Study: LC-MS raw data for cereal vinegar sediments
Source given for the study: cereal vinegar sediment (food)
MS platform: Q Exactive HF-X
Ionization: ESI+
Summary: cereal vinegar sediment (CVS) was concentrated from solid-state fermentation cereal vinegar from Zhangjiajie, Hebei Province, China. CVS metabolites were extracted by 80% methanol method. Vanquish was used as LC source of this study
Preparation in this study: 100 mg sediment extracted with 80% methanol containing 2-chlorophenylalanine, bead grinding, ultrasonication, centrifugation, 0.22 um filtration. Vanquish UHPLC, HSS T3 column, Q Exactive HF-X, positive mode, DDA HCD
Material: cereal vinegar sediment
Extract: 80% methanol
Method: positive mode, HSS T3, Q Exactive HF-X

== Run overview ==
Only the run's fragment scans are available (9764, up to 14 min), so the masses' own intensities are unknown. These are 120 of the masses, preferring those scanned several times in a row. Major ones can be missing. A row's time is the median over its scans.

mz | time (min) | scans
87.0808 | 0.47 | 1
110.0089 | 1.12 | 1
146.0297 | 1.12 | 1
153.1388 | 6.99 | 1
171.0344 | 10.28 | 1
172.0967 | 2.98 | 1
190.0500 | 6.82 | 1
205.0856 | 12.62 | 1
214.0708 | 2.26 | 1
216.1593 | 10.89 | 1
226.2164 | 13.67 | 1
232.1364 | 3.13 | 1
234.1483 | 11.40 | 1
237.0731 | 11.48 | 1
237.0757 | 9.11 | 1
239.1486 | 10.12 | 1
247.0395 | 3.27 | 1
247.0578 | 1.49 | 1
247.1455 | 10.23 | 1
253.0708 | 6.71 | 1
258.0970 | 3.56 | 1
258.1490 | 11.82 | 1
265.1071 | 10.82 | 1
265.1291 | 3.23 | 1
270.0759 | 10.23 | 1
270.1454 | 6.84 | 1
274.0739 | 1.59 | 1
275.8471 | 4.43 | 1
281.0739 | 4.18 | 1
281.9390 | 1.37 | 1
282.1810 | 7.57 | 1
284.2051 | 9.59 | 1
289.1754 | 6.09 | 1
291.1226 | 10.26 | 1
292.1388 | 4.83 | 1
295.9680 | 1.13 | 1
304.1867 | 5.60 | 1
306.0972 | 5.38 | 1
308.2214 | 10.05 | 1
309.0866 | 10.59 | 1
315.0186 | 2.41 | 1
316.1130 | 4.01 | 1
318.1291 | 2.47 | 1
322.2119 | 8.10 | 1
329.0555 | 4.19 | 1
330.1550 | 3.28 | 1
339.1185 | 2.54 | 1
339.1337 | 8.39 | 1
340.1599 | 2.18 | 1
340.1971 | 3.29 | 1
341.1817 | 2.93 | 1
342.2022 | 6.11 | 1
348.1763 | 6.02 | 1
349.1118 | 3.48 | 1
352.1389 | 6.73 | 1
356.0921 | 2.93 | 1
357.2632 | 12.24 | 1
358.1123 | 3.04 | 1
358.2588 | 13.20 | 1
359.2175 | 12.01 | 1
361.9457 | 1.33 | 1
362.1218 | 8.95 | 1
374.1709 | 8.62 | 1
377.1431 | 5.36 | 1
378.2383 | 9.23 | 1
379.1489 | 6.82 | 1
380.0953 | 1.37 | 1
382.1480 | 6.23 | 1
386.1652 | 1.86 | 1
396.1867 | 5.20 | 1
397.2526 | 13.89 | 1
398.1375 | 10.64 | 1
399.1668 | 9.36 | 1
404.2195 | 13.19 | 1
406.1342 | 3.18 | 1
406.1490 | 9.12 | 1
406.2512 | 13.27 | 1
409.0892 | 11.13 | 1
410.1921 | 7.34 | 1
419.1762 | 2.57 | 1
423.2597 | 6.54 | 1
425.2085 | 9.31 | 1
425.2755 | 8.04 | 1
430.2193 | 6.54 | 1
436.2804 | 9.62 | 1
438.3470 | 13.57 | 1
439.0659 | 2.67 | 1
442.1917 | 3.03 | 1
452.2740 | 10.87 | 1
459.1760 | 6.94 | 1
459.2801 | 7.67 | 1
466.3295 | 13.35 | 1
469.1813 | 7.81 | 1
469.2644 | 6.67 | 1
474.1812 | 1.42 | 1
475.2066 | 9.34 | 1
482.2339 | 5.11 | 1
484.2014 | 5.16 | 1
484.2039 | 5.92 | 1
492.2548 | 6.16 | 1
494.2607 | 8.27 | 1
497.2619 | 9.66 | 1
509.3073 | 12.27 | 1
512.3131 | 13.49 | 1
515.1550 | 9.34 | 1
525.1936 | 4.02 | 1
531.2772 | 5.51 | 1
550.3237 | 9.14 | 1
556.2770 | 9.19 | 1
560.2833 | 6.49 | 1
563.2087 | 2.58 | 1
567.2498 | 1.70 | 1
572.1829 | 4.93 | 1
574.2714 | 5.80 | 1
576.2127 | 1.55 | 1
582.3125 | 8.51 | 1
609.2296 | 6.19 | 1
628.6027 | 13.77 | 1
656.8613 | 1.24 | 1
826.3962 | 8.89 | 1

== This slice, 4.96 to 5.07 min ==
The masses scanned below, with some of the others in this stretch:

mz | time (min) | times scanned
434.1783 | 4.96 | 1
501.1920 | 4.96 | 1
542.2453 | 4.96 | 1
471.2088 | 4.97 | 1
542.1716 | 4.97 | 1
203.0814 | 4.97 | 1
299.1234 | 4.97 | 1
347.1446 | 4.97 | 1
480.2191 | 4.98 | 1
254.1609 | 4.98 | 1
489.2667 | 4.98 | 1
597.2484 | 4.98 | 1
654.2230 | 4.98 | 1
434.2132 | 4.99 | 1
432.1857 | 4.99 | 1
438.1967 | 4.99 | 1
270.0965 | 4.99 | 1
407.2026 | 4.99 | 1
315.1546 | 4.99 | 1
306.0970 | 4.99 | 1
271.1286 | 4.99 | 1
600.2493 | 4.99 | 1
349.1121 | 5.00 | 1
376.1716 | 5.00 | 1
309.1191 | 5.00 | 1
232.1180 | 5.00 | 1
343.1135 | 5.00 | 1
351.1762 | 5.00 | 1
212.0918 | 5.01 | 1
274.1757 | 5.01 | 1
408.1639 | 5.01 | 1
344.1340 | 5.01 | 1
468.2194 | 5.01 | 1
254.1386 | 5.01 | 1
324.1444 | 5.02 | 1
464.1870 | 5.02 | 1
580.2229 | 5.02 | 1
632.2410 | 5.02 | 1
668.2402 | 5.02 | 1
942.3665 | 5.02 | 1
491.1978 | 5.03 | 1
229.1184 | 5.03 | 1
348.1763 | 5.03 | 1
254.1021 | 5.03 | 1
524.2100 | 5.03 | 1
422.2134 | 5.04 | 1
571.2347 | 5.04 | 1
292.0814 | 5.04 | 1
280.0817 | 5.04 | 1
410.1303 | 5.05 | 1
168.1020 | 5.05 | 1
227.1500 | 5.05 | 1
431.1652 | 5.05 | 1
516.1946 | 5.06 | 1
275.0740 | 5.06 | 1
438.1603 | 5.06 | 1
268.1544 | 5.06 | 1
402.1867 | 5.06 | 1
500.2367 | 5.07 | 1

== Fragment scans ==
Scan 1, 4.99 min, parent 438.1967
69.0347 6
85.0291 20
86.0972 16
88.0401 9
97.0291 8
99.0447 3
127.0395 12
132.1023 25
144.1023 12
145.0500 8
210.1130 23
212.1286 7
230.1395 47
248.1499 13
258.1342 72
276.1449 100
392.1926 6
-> Composition C18H32NO11+; not identified further. Estimated probability 0.92.
Peak assignments: 392.1926: C17H30NO9+; 276.1449: C12H22NO6+; 258.1342: C12H20NO5+; 248.1499: C11H22NO5+; 230.1395: C11H20NO4+; 212.1286: C11H18NO3+; 210.1130: C11H16NO3+; 145.0500: C6H9O4+; 144.1023: C7H14NO2+; 132.1023: C6H14NO2+; 127.0395: C6H7O3+; 97.0291: C5H5O2+; 88.0401: C3H6NO2+; 86.0972: C5H12N+; 85.0291: C4H5O2+; 69.0347: C4H5O+

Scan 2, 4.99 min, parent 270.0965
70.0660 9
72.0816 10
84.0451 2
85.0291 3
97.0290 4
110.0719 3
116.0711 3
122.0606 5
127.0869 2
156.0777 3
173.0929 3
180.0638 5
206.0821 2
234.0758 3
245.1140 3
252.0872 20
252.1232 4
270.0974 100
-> Best ion formula, uncertain: C12H16NO6+. Another ion of the same compound would help confirm this. Estimated probability 0.71.
Peak assignments: 270.0974: C12H16NO6+ precursor; 252.0872: C12H14NO5+; 206.0821: C11H12NO3+; 122.0606: C7H8NO+; 116.0711: C5H10NO2+; 97.0290: C5H5O2+; 85.0291: C4H5O2+; 84.0451: C4H6NO+; 72.0816: C4H10N+; 70.0660: C4H8N+

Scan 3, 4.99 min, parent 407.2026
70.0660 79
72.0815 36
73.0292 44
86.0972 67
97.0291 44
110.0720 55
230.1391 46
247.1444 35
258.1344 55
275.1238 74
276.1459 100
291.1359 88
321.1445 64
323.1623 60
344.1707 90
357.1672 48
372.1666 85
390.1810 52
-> Best ion formula, uncertain: C17H31N2O9+. This scan alone may not settle the call. Estimated probability 0.65.
Peak assignments: 372.1666: C17H26NO8+; 357.1672: C16H25N2O7+; 344.1707: C16H26NO7+; 323.1623: C16H23N2O5+; 291.1359: C15H19N2O4+; 276.1459: C12H22NO6+; 258.1344: C12H20NO5+; 247.1444: C14H19N2O2+; 230.1391: C11H20NO4+; 97.0291: C5H5O2+; 86.0972: C5H12N+; 73.0292: C3H5O2+; 72.0815: C4H10N+; 70.0660: C4H8N+

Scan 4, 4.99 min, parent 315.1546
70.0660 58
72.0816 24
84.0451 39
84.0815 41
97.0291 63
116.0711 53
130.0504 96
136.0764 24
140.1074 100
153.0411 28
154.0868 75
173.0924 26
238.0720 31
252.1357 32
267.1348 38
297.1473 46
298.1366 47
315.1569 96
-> Best ion formula, uncertain: C14H23N2O6+. This scan alone may not settle the call. Estimated probability 0.76.
Peak assignments: 315.1569: C14H23N2O6+ precursor; 267.1348: C13H19N2O4+; 238.0720: C11H12NO5+; 173.0924: C7H13N2O3+; 154.0868: C8H12NO2+; 140.1074: C8H14NO+; 136.0764: C8H10NO+; 130.0504: C5H8NO3+; 116.0711: C5H10NO2+; 97.0291: C5H5O2+; 84.0815: C5H10N+; 84.0451: C4H6NO+; 72.0816: C4H10N+; 70.0660: C4H8N+

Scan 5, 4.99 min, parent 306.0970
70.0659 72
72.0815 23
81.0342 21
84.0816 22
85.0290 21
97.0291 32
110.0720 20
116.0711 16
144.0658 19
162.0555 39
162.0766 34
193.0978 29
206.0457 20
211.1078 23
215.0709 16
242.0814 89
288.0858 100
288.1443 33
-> Best ion formula, uncertain: C15H16NO6+. Estimated probability 0.61.
Peak assignments: 242.0814: C14H12NO3+; 215.0709: C13H11O3+; 206.0457: C10H8NO4+; 162.0555: C9H8NO2+; 144.0658: C6H10NO3+; 116.0711: C5H10NO2+; 97.0291: C5H5O2+; 85.0290: C4H5O2+; 84.0816: C5H10N+; 81.0342: C5H5O+; 72.0815: C4H10N+; 70.0659: C4H8N+

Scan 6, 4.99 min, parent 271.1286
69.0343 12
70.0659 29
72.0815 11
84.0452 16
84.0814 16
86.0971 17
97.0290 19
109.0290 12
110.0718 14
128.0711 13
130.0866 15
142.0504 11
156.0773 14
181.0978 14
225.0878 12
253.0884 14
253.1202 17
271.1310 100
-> Composition C12H19N2O5+; not identified further. Estimated probability 0.96.
Peak assignments: 271.1310: C12H19N2O5+ precursor; 253.1202: C12H17N2O4+; 225.0878: C10H13N2O4+; 181.0978: C9H13N2O2+; 142.0504: C6H8NO3+; 130.0866: C6H12NO2+; 128.0711: C6H10NO2+; 109.0290: C6H5O2+; 97.0290: C5H5O2+; 86.0971: C5H12N+; 84.0814: C5H10N+; 84.0452: C4H6NO+; 72.0815: C4H10N+; 70.0659: C4H8N+; 69.0343: C4H5O+

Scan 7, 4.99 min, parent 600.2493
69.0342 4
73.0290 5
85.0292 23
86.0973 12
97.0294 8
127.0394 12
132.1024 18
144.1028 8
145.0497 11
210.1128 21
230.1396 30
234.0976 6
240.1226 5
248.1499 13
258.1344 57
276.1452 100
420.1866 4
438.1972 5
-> Composition C24H42NO16+; not identified further. Estimated probability 0.99.
Peak assignments: 276.1452: C12H22NO6+; 258.1344: C12H20NO5+; 248.1499: C11H22NO5+; 234.0976: C9H16NO6+; 230.1396: C11H20NO4+; 210.1128: C11H16NO3+; 145.0497: C6H9O4+; 144.1028: C7H14NO2+; 132.1024: C6H14NO2+; 127.0394: C6H7O3+; 97.0294: C5H5O2+; 86.0973: C5H12N+; 85.0292: C4H5O2+; 73.0290: C3H5O2+; 69.0342: C4H5O+

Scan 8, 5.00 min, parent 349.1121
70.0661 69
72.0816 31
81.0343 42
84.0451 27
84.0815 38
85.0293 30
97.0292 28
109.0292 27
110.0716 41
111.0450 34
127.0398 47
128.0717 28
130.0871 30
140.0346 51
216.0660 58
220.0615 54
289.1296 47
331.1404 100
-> By mass alone: 140.0346 C6H6NO3+, 130.0871 C6H12NO2+, 128.0717 C6H10NO2+, 127.0398 C6H7O3+, 111.0450 C6H7O2+, 110.0716 C5H8N3+, 109.0292 C6H5O2+, 97.0292 C5H5O2+, 85.0293 C4H5O2+, 84.0815 C5H10N+, 84.0451 C4H6NO+, 81.0343 C5H5O+, 72.0816 C4H10N+. Commonly read as 110.0716 (histidine immonium), 84.0815 (lysine or pipecolate immonium), 84.0451 (glutamate or glutamine fragment), though other structures fit.

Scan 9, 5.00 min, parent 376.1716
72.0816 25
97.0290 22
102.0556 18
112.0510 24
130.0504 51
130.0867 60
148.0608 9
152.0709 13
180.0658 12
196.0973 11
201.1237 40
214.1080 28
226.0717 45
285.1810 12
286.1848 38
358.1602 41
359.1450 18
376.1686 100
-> Best ion formula, uncertain: C15H26N3O8+. Estimated probability 0.80.
Peak assignments: 226.0717: C10H12NO5+; 214.1080: C10H16NO4+; 201.1237: C9H17N2O3+; 196.0973: C10H14NO3+; 180.0658: C9H10NO3+; 152.0709: C8H10NO2+; 148.0608: C5H10NO4+; 130.0867: C6H12NO2+; 130.0504: C5H8NO3+; 112.0510: C4H6N3O+; 102.0556: C4H8NO2+; 97.0290: C5H5O2+; 72.0816: C4H10N+
Structure candidates for C15H25N3O8 [M+H]+, most likely first: Val-Glu-Glu, CC(C)C(N)C(=O)NC(CCC(=O)O)C(=O)NC(CCC(=O)O)C(=O)O (13%); Glu-Val-Glu, CC(C)C(NC(=O)C(N)CCC(=O)O)C(=O)NC(CCC(=O)O)C(=O)O (6%); CCC(=O)NCCCCC(NC(=O)NC(CCC(=O)O)C(=O)O)C(=O)O (3%); something else (78%)

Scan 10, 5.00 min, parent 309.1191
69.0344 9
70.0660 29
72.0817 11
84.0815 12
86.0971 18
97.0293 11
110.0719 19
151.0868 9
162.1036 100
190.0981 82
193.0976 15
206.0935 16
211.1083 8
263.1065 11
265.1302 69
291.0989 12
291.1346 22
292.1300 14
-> Formula candidates: C13H17N4O5+, score 0.49. Neutral losses: CO2 to 265.1302. By mass alone: 162.1036 C9H12N3+, 110.0719 C5H8N3+, 97.0293 C5H5O2+, 86.0971 C5H12N+, 84.0815 C5H10N+, 72.0817 C4H10N+, 70.0660 C4H8N+. Commonly read as 110.0719 (histidine immonium), 86.0971 (leucine or isoleucine immonium), 70.0660 (proline immonium), though other structures fit.

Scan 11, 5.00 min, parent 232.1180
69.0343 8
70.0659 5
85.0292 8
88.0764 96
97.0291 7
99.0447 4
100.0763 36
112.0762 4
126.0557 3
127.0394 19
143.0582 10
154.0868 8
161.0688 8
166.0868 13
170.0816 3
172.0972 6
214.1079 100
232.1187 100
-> Composition C10H18NO5+; not identified further. Estimated probability 1.00.
Peak assignments: 232.1187: C10H18NO5+ precursor; 214.1079: C10H16NO4+; 172.0972: C8H14NO3+; 166.0868: C9H12NO2+; 154.0868: C8H12NO2+; 127.0394: C6H7O3+; 112.0762: C6H10NO+; 100.0763: C5H10NO+; 99.0447: C5H7O2+; 97.0291: C5H5O2+; 88.0764: C4H10NO+; 85.0292: C4H5O2+; 70.0659: C4H8N+; 69.0343: C4H5O+

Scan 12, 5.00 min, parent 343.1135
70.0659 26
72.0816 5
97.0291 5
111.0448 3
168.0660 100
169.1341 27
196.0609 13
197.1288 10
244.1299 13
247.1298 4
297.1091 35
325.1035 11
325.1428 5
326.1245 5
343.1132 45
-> C14H19N2O8+; most likely C14H18N2O8 as [M+H]+. No structure assigned. Estimated probability 0.95. Class: Carboxylic acids and derivatives.
Peak assignments: 343.1132: C14H19N2O8+ precursor; 325.1035: C14H17N2O7+; 297.1091: C13H17N2O6+; 197.1288: C10H17N2O2+; 196.0609: C9H10NO4+; 168.0660: C8H10NO3+; 97.0291: C5H5O2+; 72.0816: C4H10N+; 70.0659: C4H8N+

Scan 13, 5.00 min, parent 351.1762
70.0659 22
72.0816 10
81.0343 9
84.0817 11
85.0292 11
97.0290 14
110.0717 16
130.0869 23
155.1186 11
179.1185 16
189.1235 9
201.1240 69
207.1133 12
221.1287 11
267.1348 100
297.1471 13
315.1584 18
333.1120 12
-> C14H27N2O8+; most likely C14H26N2O8 as [M+H]+. No structure assigned. Estimated probability 0.82.
Peak assignments: 267.1348: C13H19N2O4+; 221.1287: C12H17N2O2+; 207.1133: C11H15N2O2+; 201.1240: C9H17N2O3+; 189.1235: C8H17N2O3+; 179.1185: C10H15N2O+; 155.1186: C8H15N2O+; 130.0869: C6H12NO2+; 97.0290: C5H5O2+; 85.0292: C4H5O2+; 84.0817: C5H10N+; 81.0343: C5H5O+; 72.0816: C4H10N+; 70.0659: C4H8N+

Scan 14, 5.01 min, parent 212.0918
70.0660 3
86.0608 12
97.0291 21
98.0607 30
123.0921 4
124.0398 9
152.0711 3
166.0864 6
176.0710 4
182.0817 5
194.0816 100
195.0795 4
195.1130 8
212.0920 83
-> Composition C10H14NO4+; not identified further. Estimated probability 1.00.
Peak assignments: 212.0920: C10H14NO4+ precursor; 194.0816: C10H12NO3+; 182.0817: C9H12NO3+; 166.0864: C9H12NO2+; 124.0398: C6H6NO2+; 98.0607: C5H8NO+; 97.0291: C5H5O2+; 86.0608: C4H8NO+

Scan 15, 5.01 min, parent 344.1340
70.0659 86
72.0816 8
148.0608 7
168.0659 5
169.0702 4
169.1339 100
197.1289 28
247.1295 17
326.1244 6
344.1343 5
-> Composition C15H22NO8+; not identified further. This scan alone may not settle the call. Some main peaks are unassigned, so the spectrum may be mixed.

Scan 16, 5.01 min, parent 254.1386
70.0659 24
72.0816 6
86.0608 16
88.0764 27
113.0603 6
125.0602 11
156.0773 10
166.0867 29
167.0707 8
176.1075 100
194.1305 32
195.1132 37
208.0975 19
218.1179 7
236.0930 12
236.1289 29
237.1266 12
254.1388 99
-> Composition C13H20NO4+; not identified further. Estimated probability 0.97.
Peak assignments: 254.1388: C13H20NO4+ precursor; 236.1289: C13H18NO3+; 218.1179: C13H16NO2+; 208.0975: C11H14NO3+; 194.1305: C12H18O2+•; 176.1075: C11H14NO+; 167.0707: C9H11O3+; 166.0867: C9H12NO2+; 125.0602: C7H9O2+; 113.0603: C6H9O2+; 88.0764: C4H10NO+; 86.0608: C4H8NO+; 72.0816: C4H10N+; 70.0659: C4H8N+

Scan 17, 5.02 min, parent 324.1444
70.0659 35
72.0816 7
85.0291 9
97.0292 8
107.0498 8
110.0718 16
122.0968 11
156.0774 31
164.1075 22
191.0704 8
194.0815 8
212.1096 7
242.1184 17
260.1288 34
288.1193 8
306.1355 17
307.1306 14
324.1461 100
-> Best ion formula, uncertain: C16H22NO6+. Estimated probability 0.72.
Peak assignments: 324.1461: C16H22NO6+ precursor; 306.1355: C16H20NO5+; 260.1288: C15H18NO3+; 242.1184: C15H16NO2+; 194.0815: C10H12NO3+; 191.0704: C11H11O3+; 164.1075: C10H14NO+; 122.0968: C8H12N+; 107.0498: C7H7O+; 97.0292: C5H5O2+; 85.0291: C4H5O2+; 72.0816: C4H10N+; 70.0659: C4H8N+

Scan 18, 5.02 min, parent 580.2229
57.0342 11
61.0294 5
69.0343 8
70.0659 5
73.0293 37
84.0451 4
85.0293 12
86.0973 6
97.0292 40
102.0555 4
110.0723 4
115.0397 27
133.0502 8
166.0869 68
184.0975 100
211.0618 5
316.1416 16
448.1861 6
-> Best ion formula, uncertain: C24H38NO15+. Estimated probability 0.51.
Peak assignments: 316.1416: C14H22NO7+; 211.0618: C10H11O5+; 184.0975: C9H14NO3+; 166.0869: C9H12NO2+; 133.0502: C5H9O4+; 115.0397: C5H7O3+; 102.0555: C4H8NO2+; 97.0292: C5H5O2+; 86.0973: C5H12N+; 85.0293: C4H5O2+; 73.0293: C3H5O2+; 70.0659: C4H8N+; 69.0343: C4H5O+; 61.0294: C2H5O2+; 57.0342: C3H5O+

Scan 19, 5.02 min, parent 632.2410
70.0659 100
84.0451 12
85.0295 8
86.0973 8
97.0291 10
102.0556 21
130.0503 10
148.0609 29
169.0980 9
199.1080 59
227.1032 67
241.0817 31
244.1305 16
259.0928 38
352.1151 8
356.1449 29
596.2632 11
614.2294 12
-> Ion C29H36ClFN7O6+; neutral C29H35ClFN7O6, RDBE 15; structure open.
Peak assignments: 614.2294: C29H34ClFN7O5+; 596.2632: C29H35FN7O6+; 148.0609: C5H10NO4+; 130.0503: C5H8NO3+; 102.0556: C4H8NO2+; 86.0973: C5H12N+; 85.0295: C4H5O2+; 84.0451: C4H6NO+; 70.0659: C4H8N+

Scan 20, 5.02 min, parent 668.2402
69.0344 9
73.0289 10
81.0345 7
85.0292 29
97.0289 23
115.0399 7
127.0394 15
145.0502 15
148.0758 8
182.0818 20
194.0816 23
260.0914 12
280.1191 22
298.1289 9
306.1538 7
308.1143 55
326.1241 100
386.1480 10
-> C27H42NO18+; most likely C27H41NO18 as [M+H]+. No structure assigned. Estimated probability 0.96.
Peak assignments: 326.1241: C15H20NO7+; 308.1143: C15H18NO6+; 298.1289: C14H20NO6+; 280.1191: C14H18NO5+; 194.0816: C10H12NO3+; 182.0818: C9H12NO3+; 148.0758: C9H10NO+; 145.0502: C6H9O4+; 127.0394: C6H7O3+; 115.0399: C5H7O3+; 97.0289: C5H5O2+; 85.0292: C4H5O2+; 81.0345: C5H5O+; 73.0289: C3H5O2+; 69.0344: C4H5O+

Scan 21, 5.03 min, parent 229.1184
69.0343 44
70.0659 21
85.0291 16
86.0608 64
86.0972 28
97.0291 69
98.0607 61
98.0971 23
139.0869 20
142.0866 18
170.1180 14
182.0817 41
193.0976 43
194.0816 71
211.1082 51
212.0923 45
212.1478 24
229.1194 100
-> Composition C10H17N2O4+; not identified further. Estimated probability 1.00.
Peak assignments: 229.1194: C10H17N2O4+ precursor; 212.0923: C10H14NO4+; 211.1082: C10H15N2O3+; 194.0816: C10H12NO3+; 193.0976: C10H13N2O2+; 182.0817: C9H12NO3+; 170.1180: C9H16NO2+; 142.0866: C7H12NO2+; 139.0869: C7H11N2O+; 98.0971: C6H12N+; 98.0607: C5H8NO+; 97.0291: C5H5O2+; 86.0972: C5H12N+; 86.0608: C4H8NO+; 85.0291: C4H5O2+; 70.0659: C4H8N+; 69.0343: C4H5O+

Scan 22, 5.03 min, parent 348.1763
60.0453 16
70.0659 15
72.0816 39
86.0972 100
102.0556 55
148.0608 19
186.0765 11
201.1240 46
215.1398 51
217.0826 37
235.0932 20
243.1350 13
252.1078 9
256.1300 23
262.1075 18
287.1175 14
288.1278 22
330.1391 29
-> C14H26N3O7+; most likely C14H25N3O7 as [M+H]+. No structure assigned. Estimated probability 0.99.
Peak assignments: 256.1300: C11H18N3O4+; 243.1350: C11H19N2O4+; 235.0932: C8H15N2O6+; 217.0826: C8H13N2O5+; 215.1398: C10H19N2O3+; 201.1240: C9H17N2O3+; 186.0765: C8H12NO4+; 148.0608: C5H10NO4+; 102.0556: C4H8NO2+; 86.0972: C5H12N+; 72.0816: C4H10N+; 70.0659: C4H8N+; 60.0453: C2H6NO+
Structure candidates for C14H25N3O7 [M+H]+, most likely first: Leu-Glu-Ser, CC(C)CC(N)C(=O)NC(CCC(=O)O)C(=O)NC(CO)C(=O)O (8%); Ile-Glu-Ser, CCC(C)C(N)C(=O)NC(CCC(=O)O)C(=O)NC(CO)C(=O)O (5%); something else (87%)

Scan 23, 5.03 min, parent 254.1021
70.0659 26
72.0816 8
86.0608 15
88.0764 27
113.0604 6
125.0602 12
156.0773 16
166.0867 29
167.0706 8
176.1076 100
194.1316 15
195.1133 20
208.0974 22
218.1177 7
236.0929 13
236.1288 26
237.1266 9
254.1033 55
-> Composition C12H16NO5+; not identified further. Estimated probability 1.00.
Peak assignments: 254.1033: C12H16NO5+ precursor; 236.0929: C12H14NO4+; 208.0974: C11H14NO3+; 176.1076: C11H14NO+; 167.0706: C9H11O3+; 166.0867: C9H12NO2+; 125.0602: C7H9O2+; 113.0604: C6H9O2+; 88.0764: C4H10NO+; 86.0608: C4H8NO+; 72.0816: C4H10N+; 70.0659: C4H8N+

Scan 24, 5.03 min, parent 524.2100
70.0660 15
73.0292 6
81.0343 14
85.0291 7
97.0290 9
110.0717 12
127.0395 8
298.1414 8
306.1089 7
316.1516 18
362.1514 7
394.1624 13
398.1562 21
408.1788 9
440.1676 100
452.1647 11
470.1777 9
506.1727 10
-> By mass alone: 127.0395 C6H7O3+, 110.0717 C5H8N3+, 97.0290 C5H5O2+, 85.0291 C4H5O2+, 81.0343 C5H5O+, 73.0292 C3H5O2+, 70.0660 C4H8N+.

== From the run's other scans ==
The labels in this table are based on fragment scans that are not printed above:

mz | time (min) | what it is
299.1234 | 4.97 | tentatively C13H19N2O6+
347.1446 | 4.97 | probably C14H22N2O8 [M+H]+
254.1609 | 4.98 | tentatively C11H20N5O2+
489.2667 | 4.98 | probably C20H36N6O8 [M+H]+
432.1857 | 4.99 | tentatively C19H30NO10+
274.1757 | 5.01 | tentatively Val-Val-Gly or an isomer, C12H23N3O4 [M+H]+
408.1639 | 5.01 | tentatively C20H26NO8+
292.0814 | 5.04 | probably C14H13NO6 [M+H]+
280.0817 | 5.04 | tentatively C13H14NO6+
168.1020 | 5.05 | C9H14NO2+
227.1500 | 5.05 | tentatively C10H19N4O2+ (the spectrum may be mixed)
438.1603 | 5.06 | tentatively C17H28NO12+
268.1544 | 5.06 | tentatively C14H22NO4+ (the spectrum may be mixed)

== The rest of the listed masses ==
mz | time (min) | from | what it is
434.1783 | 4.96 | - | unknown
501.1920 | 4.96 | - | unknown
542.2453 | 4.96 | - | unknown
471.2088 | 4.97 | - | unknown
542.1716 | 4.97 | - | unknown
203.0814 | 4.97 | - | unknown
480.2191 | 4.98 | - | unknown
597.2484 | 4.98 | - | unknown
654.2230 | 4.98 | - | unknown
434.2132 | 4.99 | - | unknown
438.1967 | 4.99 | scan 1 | C18H32NO11+
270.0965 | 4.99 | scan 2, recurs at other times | tentatively C12H16NO6+ (perhaps background, or a peak's tail)
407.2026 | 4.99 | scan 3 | tentatively C17H31N2O9+
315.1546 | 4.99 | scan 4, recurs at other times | tentatively C14H23N2O6+ (perhaps background, or a peak's tail)
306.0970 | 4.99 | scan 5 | tentatively C15H16NO6+
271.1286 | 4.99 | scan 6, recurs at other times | C12H19N2O5+ (perhaps background, or a peak's tail)
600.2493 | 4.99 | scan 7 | C24H42NO16+
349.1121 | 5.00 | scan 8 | unknown
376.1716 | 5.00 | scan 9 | tentatively C15H26N3O8+
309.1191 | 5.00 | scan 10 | unknown
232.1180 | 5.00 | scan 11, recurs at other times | C10H18NO5+ (perhaps background, or a peak's tail)
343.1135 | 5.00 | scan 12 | probably C14H18N2O8 [M+H]+
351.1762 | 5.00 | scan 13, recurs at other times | probably C14H26N2O8 [M+H]+ (perhaps background, or a peak's tail)
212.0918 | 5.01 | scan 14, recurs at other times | C10H14NO4+ (perhaps background, or a peak's tail)
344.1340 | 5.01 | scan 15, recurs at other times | probably C15H22NO8+ (the spectrum may be mixed) (perhaps background, or a peak's tail)
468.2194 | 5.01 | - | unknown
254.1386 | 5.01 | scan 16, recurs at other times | C13H20NO4+ (perhaps background, or a peak's tail)
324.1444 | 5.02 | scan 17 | tentatively C16H22NO6+
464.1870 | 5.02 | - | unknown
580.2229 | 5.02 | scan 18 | tentatively C24H38NO15+
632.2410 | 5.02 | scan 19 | C29H36ClFN7O6+
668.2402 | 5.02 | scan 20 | probably C27H41NO18 [M+H]+
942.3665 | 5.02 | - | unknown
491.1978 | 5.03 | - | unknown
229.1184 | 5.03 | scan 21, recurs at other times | C10H17N2O4+ (perhaps background, or a peak's tail)
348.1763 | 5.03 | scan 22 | probably C14H25N3O7 [M+H]+
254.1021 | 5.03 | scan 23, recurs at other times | C12H16NO5+ (perhaps background, or a peak's tail)
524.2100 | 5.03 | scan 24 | unknown
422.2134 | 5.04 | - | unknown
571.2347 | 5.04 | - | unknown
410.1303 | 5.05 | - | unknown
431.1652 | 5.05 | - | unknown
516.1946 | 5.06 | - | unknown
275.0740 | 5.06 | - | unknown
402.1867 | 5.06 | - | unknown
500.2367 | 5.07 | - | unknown